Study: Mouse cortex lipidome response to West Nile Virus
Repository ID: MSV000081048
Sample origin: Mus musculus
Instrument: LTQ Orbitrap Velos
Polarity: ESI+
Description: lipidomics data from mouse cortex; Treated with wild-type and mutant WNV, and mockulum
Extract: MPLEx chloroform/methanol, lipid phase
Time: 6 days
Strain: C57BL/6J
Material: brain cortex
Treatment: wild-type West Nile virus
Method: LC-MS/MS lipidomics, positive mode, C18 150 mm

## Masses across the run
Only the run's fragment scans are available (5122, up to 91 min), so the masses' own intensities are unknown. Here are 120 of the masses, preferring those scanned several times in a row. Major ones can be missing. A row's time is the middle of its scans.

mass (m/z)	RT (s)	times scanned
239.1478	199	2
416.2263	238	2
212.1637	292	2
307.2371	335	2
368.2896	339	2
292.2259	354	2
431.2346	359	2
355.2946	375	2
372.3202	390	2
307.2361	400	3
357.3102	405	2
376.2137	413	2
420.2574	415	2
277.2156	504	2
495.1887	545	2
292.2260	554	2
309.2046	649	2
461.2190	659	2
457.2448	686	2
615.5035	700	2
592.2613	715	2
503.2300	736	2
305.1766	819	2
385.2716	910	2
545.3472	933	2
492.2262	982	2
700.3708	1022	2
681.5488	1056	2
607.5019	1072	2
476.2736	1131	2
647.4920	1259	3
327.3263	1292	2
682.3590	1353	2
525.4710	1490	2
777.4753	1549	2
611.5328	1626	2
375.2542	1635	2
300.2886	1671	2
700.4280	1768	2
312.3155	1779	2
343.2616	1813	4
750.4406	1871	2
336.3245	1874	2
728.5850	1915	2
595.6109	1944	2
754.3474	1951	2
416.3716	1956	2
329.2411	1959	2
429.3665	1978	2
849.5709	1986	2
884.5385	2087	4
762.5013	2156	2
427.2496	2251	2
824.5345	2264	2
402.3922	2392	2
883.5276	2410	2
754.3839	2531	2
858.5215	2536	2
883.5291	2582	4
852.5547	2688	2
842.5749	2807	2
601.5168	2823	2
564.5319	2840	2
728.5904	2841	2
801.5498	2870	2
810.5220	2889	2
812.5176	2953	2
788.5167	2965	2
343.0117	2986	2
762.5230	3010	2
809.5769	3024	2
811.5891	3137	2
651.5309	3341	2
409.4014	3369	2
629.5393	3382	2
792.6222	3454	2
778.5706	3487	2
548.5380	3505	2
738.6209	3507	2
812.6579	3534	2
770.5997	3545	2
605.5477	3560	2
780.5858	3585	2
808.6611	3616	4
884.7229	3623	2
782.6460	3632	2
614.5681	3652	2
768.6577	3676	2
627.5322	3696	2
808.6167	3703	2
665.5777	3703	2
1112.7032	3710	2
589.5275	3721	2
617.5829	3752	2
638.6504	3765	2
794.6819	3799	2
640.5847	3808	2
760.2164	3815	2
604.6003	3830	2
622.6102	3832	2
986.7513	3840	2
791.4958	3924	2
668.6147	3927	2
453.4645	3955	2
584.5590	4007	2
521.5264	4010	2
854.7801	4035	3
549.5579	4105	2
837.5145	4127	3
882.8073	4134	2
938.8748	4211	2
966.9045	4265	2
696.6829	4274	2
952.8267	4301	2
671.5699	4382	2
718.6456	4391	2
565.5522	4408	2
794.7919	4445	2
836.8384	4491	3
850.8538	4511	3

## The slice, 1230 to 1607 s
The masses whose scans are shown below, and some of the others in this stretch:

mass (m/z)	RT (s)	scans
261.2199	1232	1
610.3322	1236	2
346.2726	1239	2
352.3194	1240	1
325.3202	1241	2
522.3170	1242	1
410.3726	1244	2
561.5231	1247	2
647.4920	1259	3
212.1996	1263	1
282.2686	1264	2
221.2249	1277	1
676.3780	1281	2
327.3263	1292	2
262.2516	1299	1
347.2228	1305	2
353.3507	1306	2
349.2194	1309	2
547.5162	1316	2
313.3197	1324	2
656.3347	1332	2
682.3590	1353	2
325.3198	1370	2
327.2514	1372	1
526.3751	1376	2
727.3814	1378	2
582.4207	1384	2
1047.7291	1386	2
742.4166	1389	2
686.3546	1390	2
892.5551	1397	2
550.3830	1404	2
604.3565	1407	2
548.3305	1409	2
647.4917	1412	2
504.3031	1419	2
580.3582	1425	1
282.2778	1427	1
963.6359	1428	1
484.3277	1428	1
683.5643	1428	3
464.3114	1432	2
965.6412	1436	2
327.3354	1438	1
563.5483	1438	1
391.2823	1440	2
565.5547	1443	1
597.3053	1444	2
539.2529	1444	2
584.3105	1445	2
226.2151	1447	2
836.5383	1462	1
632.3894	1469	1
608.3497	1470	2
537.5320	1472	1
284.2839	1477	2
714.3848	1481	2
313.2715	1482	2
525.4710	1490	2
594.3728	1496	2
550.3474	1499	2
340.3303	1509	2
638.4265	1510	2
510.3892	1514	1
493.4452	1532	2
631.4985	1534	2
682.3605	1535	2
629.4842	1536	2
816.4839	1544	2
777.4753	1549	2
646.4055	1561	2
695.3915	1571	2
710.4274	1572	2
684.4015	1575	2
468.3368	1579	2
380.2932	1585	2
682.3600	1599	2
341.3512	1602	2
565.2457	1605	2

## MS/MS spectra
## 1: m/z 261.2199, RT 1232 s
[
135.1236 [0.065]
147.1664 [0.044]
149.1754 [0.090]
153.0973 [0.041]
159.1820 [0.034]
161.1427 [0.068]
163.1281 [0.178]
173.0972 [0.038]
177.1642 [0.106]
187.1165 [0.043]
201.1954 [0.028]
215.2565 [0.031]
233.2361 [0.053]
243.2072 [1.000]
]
Best ion formula, uncertain: C18H29O+. This ion alone may not settle the call.

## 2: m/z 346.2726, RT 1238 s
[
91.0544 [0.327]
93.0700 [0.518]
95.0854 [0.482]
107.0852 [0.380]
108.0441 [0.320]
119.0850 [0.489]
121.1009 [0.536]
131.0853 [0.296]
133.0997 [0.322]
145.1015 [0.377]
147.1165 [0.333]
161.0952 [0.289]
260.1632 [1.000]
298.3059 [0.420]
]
Composition C22H36NO2+; not identified further. (p = 0.98).
Assigned peaks:
m/z 91.0544 C7H7+
m/z 93.0700 C7H9+
m/z 95.0854 C7H11+
m/z 107.0852 C8H11+
m/z 108.0441 C6H6NO+
m/z 119.0850 C9H11+
m/z 121.1009 C9H13+
m/z 131.0853 C10H11+
m/z 145.1015 C11H13+
m/z 147.1165 C11H15+
m/z 161.0952 C11H13O+
m/z 260.1632 C16H22NO2+

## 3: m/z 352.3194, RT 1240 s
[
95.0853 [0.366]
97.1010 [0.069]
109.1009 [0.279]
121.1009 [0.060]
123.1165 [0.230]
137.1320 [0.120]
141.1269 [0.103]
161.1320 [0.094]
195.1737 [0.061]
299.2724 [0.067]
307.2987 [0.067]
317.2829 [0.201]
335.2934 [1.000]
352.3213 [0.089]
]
Composition C22H42NO2+; not identified further. (p = 0.99).
Assigned peaks:
m/z 95.0853 C7H11+
m/z 97.1010 C7H13+
m/z 109.1009 C8H13+
m/z 121.1009 C9H13+
m/z 123.1165 C9H15+
m/z 137.1320 C10H17+
m/z 141.1269 C9H17O+
m/z 161.1320 C12H17+
m/z 195.1737 C13H23O+
m/z 299.2724 C22H35+
m/z 307.2987 C21H39O+
m/z 317.2829 C22H37O+
m/z 335.2934 C22H39O2+
m/z 352.3213 precursor

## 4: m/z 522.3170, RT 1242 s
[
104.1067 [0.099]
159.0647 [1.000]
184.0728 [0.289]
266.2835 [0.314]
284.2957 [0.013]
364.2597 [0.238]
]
A weak lead: PE O-20:2;O, C25H48NO8P, [M+H]+. (p = 0.87).
Assigned peaks:
m/z 104.1067 C5H14NO+
m/z 159.0647 C7H11O4+
m/z 184.0728 C5H15NO4P+
m/z 266.2835 C18H36N+
m/z 364.2597 C18H39NO4P+

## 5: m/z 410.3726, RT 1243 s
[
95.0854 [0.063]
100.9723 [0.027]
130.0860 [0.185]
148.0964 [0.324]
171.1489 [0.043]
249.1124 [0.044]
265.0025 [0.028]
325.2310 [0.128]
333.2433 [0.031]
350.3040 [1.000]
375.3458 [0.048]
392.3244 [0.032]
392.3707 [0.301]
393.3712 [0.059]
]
By mass alone: 148.0964 C6H14NO3+, 130.0860 C6H12NO2+, 95.0854 C7H11+.

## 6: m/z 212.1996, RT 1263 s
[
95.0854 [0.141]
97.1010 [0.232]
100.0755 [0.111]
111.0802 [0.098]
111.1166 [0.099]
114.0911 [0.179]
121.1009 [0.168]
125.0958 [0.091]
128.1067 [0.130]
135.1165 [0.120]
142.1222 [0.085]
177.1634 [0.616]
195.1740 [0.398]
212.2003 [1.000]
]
Composition C13H26NO+; not identified further. (p = 0.99).
Assigned peaks:
m/z 95.0854 C7H11+
m/z 97.1010 C7H13+
m/z 100.0755 C5H10NO+
m/z 111.0802 C7H11O+
m/z 111.1166 C8H15+
m/z 114.0911 C6H12NO+
m/z 125.0958 C8H13O+
m/z 128.1067 C7H14NO+
m/z 135.1165 C10H15+
m/z 142.1222 C8H16NO+
m/z 177.1634 C13H21+
m/z 195.1740 C13H23O+
m/z 212.2003 precursor

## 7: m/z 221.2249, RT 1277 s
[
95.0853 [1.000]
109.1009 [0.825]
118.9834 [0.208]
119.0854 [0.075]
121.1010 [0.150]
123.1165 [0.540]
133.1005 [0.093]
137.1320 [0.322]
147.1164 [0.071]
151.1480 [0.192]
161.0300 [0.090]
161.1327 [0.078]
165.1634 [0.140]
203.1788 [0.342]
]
Composition C16H29+; not identified further. (p = 0.99).
Assigned peaks:
m/z 95.0853 C7H11+
m/z 109.1009 C8H13+
m/z 121.1010 C9H13+
m/z 123.1165 C9H15+
m/z 137.1320 C10H17+
m/z 151.1480 C11H19+
m/z 165.1634 C12H21+

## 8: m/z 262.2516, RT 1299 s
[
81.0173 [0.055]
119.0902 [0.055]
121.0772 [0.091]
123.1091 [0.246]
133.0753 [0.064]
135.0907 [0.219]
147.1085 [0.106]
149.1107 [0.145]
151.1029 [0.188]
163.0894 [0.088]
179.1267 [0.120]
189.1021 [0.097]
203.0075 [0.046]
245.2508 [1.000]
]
Best ion formula, uncertain: C18H32N+. This ion alone may not settle the call. Much of the strong signal is not assigned to this ion.

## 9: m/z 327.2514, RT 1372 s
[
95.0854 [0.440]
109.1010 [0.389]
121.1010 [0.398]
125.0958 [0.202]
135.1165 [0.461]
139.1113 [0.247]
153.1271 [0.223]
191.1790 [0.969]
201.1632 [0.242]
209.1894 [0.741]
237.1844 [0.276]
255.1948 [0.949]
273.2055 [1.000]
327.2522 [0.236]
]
C19H35O4+; most likely C19H34O4 as [M+H]+. No structure assigned. (p = 0.77).
Structure candidates for C19H34O4 [M+H]+, most likely first:
1,6-dioxacyclohenicosane-7,21-dione, O=C1CCCCCCCCCCCCCC(=O)OCCCCO1 (0.48)
not listed (0.52)
Assigned peaks:
m/z 95.0854 C7H11+
m/z 109.1010 C8H13+
m/z 121.1010 C9H13+
m/z 125.0958 C8H13O+
m/z 135.1165 C10H15+
m/z 139.1113 C9H15O+
m/z 153.1271 C10H17O+
m/z 191.1790 C14H23+
m/z 209.1894 C14H25O+
m/z 237.1844 C15H25O2+
m/z 255.1948 C15H27O3+
m/z 273.2055 C15H29O4+
m/z 327.2522 precursor

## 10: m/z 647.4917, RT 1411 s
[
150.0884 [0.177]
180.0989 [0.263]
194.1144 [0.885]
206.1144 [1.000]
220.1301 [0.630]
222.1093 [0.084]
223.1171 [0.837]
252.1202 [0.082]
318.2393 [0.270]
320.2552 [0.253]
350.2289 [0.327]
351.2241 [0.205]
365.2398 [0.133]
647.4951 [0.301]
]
Best ion formula, uncertain: C36H68N2NaO6+. (p = 0.50).
Assigned peaks:
m/z 150.0884 C7H13NNaO+
m/z 180.0989 C8H15NNaO2+
m/z 194.1144 C9H17NNaO2+
m/z 206.1144 C10H17NNaO2+
m/z 220.1301 C11H19NNaO2+
m/z 222.1093 C10H17NNaO3+
m/z 223.1171 C9H19O6+
m/z 252.1202 C11H19NNaO4+
m/z 318.2393 C18H33NNaO2+
m/z 320.2552 C18H35NNaO2+
m/z 350.2289 C18H33NNaO4+
m/z 351.2241 C17H32N2NaO4+
m/z 365.2398 C18H34N2NaO4+
m/z 647.4951 precursor

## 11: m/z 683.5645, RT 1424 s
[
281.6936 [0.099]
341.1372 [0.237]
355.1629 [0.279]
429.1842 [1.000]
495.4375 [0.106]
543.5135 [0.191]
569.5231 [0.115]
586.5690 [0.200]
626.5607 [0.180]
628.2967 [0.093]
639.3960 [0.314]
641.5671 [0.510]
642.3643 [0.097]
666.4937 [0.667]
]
Likely siloxane background ion. A better scan would help confirm this. (p = 0.93)

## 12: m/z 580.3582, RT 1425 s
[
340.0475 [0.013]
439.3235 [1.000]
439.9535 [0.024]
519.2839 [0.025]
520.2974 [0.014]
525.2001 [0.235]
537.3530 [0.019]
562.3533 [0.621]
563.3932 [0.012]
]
Composition C28H55NO9P+; not identified further. A better scan would help confirm this.

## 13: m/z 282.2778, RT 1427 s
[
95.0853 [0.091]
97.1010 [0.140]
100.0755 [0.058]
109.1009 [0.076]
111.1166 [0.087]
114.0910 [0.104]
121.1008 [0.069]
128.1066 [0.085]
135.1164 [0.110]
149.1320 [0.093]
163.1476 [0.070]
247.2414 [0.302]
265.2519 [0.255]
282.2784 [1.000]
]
A weak lead: FA 18:1 amide, C18H35NO, [M+H]+. (p = 0.53).
Assigned peaks:
m/z 95.0853 C7H11+
m/z 97.1010 C7H13+
m/z 100.0755 C5H10NO+
m/z 109.1009 C8H13+
m/z 111.1166 C8H15+
m/z 114.0910 C6H12NO+
m/z 121.1008 C9H13+
m/z 128.1066 C7H14NO+
m/z 135.1164 C10H15+
m/z 149.1320 C11H17+
m/z 247.2414 C18H31+
m/z 265.2519 C18H33O+
m/z 282.2784 precursor

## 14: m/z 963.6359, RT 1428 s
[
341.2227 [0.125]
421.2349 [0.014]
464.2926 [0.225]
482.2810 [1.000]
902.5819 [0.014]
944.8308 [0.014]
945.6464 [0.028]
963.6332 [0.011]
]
Best ion formula, uncertain: C46H97N2O14P2+. A better scan would help confirm this. (p = 0.84)

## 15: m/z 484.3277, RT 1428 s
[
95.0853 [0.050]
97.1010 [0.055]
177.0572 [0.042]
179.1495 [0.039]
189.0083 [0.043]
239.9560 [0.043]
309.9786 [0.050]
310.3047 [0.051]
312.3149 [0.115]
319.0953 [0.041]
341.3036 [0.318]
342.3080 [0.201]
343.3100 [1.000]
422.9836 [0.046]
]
Neutral losses: C2H8NO4P to 343.3100. By mass alone: 97.1010 C7H13+.

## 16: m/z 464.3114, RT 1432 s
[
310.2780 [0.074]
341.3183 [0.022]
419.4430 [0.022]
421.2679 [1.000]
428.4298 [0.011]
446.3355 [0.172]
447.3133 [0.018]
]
Composition C23H47NO6P+; not identified further. A better scan would help confirm this.

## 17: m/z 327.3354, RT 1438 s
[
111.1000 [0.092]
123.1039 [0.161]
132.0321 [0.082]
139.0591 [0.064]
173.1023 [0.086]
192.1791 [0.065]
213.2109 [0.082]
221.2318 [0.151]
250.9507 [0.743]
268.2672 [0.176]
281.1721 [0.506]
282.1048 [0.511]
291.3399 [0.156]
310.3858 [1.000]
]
Composition C20H43N2O+; not identified further. A better scan would help confirm this. Much of the strong signal is not assigned to this ion.

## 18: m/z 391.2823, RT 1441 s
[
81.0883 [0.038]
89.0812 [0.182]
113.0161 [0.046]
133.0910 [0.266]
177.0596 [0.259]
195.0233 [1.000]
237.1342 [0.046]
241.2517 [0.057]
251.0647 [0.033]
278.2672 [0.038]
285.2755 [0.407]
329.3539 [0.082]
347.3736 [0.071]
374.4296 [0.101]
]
Best ion formula, uncertain: C24H39O4+.

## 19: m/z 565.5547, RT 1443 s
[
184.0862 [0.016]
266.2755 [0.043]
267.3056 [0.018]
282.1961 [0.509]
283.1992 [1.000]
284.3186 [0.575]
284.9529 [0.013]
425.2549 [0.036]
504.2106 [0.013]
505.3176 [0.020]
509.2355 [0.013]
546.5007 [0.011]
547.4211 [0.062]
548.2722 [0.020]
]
Best ion formula, uncertain: C36H71N2O2+. The selected precursor is its M+2 isotope peak.

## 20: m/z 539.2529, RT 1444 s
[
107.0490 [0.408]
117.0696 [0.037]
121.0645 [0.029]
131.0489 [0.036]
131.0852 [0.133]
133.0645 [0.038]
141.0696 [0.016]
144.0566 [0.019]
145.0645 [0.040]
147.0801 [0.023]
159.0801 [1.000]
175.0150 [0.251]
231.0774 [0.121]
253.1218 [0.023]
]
By mass alone: 131.0852 C10H11+, 107.0490 C7H7O+. Ranked ion formulas (unconfirmed): C31H40O6P+ 0.39.

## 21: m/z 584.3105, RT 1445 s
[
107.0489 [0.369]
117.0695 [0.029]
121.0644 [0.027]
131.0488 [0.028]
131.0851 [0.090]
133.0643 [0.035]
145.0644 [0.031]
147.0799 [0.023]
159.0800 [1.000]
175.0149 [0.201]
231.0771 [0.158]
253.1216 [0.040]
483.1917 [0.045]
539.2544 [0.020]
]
By mass alone: 131.0851 C10H11+, 107.0489 C7H7O+. Ranked ion formulas (unconfirmed): C33H47NO6P+ 0.42.

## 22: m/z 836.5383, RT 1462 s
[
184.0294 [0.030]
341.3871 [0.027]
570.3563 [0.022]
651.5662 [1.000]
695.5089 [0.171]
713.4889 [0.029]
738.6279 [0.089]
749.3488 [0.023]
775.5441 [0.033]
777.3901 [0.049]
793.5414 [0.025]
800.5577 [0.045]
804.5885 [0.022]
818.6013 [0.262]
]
Composition C46H79NO10P+; not identified further. A better scan would help confirm this.

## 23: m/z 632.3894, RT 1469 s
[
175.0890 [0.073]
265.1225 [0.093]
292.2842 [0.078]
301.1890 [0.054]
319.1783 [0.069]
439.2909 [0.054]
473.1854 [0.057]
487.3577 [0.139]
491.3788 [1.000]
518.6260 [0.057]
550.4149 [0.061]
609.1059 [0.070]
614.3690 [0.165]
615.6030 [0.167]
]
Composition C32H59NO9P+; not identified further. A better scan would help confirm this.

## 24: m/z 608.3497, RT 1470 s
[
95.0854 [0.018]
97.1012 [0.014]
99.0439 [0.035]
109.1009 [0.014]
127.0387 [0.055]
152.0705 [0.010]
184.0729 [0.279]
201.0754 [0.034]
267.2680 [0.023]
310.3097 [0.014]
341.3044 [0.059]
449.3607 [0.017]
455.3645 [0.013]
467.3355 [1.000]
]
Best ion formula, uncertain: C29H55NO10P+. (p = 0.53).
Assigned peaks:
m/z 127.0387 C6H7O3+
m/z 184.0729 C5H15NO4P+
m/z 341.3044 C21H41O3+
m/z 467.3355 C27H47O6+

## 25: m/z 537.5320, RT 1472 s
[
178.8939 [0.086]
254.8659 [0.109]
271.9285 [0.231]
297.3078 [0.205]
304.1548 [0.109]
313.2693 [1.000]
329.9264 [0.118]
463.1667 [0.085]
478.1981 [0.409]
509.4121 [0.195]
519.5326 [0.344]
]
Likely siloxane background ion. A better scan would help confirm this. (p = 0.93)

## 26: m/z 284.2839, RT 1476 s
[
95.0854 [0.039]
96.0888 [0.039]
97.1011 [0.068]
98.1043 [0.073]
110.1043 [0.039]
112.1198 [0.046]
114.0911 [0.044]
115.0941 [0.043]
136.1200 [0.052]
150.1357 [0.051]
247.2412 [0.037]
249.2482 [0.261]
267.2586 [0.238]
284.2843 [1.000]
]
Neutral losses: NH3 to 267.2586, H2O + NH3 to 249.2482.

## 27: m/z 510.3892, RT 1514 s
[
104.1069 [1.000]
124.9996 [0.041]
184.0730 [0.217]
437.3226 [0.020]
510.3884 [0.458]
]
Probably LPC O-18:0, C26H56NO6P, as [M+H]+. (p = 0.75).
Assigned peaks:
m/z 104.1069 C5H14NO+
m/z 124.9996 C2H6O4P+
m/z 184.0730 C5H15NO4P+
m/z 510.3884 precursor

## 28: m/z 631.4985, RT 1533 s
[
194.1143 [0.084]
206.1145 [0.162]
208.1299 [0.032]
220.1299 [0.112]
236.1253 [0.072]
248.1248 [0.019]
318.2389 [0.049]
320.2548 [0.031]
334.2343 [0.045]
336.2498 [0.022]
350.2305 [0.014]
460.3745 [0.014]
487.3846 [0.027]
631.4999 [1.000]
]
No annotation.

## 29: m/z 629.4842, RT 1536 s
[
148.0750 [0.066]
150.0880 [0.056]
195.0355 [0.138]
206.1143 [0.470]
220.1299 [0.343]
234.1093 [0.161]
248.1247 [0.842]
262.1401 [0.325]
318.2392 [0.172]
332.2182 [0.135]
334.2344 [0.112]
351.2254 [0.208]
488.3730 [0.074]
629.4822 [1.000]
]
C36H66N2NaO5+; most likely C36H66N2O5 as [M+Na]+. No structure assigned. (p = 0.74).
Assigned peaks:
m/z 148.0750 C9H10NO+
m/z 150.0880 C7H13NNaO+
m/z 206.1143 C10H17NNaO2+
m/z 220.1299 C11H19NNaO2+
m/z 234.1093 C11H17NNaO3+
m/z 248.1247 C12H19NNaO3+
m/z 262.1401 C13H21NNaO3+
m/z 318.2392 C18H33NNaO2+
m/z 332.2182 C18H31NNaO3+
m/z 334.2344 C18H33NNaO3+
m/z 488.3730 C30H50NO4+
m/z 629.4822 precursor

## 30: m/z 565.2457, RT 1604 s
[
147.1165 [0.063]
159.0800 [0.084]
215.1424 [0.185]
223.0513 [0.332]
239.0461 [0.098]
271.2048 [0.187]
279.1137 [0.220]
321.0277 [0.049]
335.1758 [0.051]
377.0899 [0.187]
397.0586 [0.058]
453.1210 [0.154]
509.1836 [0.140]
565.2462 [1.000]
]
Best ion formula, uncertain: C29H43O7P2+. (p = 0.58).
Assigned peaks:
m/z 147.1165 C11H15+
m/z 159.0800 C11H11O+
m/z 215.1424 C15H19O+
m/z 223.0513 C11H12O3P+
m/z 239.0461 C11H12O4P+
m/z 271.2048 C19H27O+
m/z 279.1137 C15H20O3P+
m/z 321.0277 C11H15O7P2+
m/z 335.1758 C19H28O3P+
m/z 377.0899 C15H23O7P2+
m/z 397.0586 C17H19O7P2+
m/z 453.1210 C21H27O7P2+
m/z 509.1836 C25H35O7P2+
m/z 565.2462 precursor

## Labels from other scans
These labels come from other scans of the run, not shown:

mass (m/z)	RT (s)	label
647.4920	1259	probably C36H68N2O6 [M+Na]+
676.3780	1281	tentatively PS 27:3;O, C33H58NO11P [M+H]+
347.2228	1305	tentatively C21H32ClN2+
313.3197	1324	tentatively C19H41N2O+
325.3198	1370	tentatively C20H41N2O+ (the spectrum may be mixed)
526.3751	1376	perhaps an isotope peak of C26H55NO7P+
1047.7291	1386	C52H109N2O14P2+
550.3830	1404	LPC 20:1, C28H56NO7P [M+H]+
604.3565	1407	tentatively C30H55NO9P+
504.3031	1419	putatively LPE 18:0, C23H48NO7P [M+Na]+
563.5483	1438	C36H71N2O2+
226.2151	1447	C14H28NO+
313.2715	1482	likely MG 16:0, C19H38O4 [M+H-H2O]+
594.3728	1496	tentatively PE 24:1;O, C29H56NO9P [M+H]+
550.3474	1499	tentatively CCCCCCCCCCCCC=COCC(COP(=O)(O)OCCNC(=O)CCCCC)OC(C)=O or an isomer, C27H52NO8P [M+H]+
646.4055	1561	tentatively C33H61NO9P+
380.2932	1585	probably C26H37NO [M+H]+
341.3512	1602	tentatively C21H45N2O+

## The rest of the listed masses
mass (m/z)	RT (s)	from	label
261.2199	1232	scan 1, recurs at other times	tentatively C18H29O+ (perhaps background, or a peak's tail)
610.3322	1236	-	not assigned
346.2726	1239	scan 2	C22H36NO2+
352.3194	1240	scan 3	C22H42NO2+
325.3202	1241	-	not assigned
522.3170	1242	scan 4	tentatively PE O-20:2;O, C25H48NO8P [M+H]+
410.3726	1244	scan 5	not assigned
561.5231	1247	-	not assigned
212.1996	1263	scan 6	C13H26NO+
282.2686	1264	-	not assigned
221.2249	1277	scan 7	C16H29+
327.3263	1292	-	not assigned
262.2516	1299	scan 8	tentatively C18H32N+ (the spectrum may be mixed)
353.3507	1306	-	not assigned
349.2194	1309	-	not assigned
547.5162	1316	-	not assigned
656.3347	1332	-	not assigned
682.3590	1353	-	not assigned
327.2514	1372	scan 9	probably C19H34O4 [M+H]+
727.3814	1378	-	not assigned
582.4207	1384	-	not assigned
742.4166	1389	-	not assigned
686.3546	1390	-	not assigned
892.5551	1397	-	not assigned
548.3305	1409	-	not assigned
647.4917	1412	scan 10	tentatively C36H68N2NaO6+
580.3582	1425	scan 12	probably C28H55NO9P+
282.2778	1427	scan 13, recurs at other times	tentatively FA 18:1 amide, C18H35NO [M+H]+, usually a lab contaminant (perhaps background, or a peak's tail)
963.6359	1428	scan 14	tentatively C46H97N2O14P2+
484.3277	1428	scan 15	not assigned
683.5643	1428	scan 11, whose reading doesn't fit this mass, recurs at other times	not assigned (perhaps background, or a peak's tail)
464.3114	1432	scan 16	probably C23H47NO6P+
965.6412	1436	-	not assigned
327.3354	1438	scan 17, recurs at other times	probably C20H43N2O+ (the spectrum may be mixed) (perhaps background, or a peak's tail)
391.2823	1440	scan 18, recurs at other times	tentatively C24H39O4+ (perhaps background, or a peak's tail)
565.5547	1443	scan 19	perhaps an isotope peak of C36H71N2O2+
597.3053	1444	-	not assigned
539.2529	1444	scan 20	not assigned
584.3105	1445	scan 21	not assigned
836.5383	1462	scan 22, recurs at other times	probably C46H79NO10P+ (perhaps background, or a peak's tail)
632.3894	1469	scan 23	probably C32H59NO9P+
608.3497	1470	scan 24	tentatively C29H55NO10P+
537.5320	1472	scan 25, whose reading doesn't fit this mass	not assigned
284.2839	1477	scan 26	not assigned
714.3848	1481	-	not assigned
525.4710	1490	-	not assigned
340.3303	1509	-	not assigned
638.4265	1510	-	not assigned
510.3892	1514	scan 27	likely LPC O-18:0, C26H56NO6P [M+H]+
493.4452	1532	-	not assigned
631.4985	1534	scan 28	not assigned
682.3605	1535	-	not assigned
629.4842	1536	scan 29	probably C36H66N2O5 [M+Na]+
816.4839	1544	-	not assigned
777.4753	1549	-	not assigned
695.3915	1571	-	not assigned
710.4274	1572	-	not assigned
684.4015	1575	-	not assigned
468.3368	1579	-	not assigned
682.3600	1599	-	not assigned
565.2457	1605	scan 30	tentatively C29H43O7P2+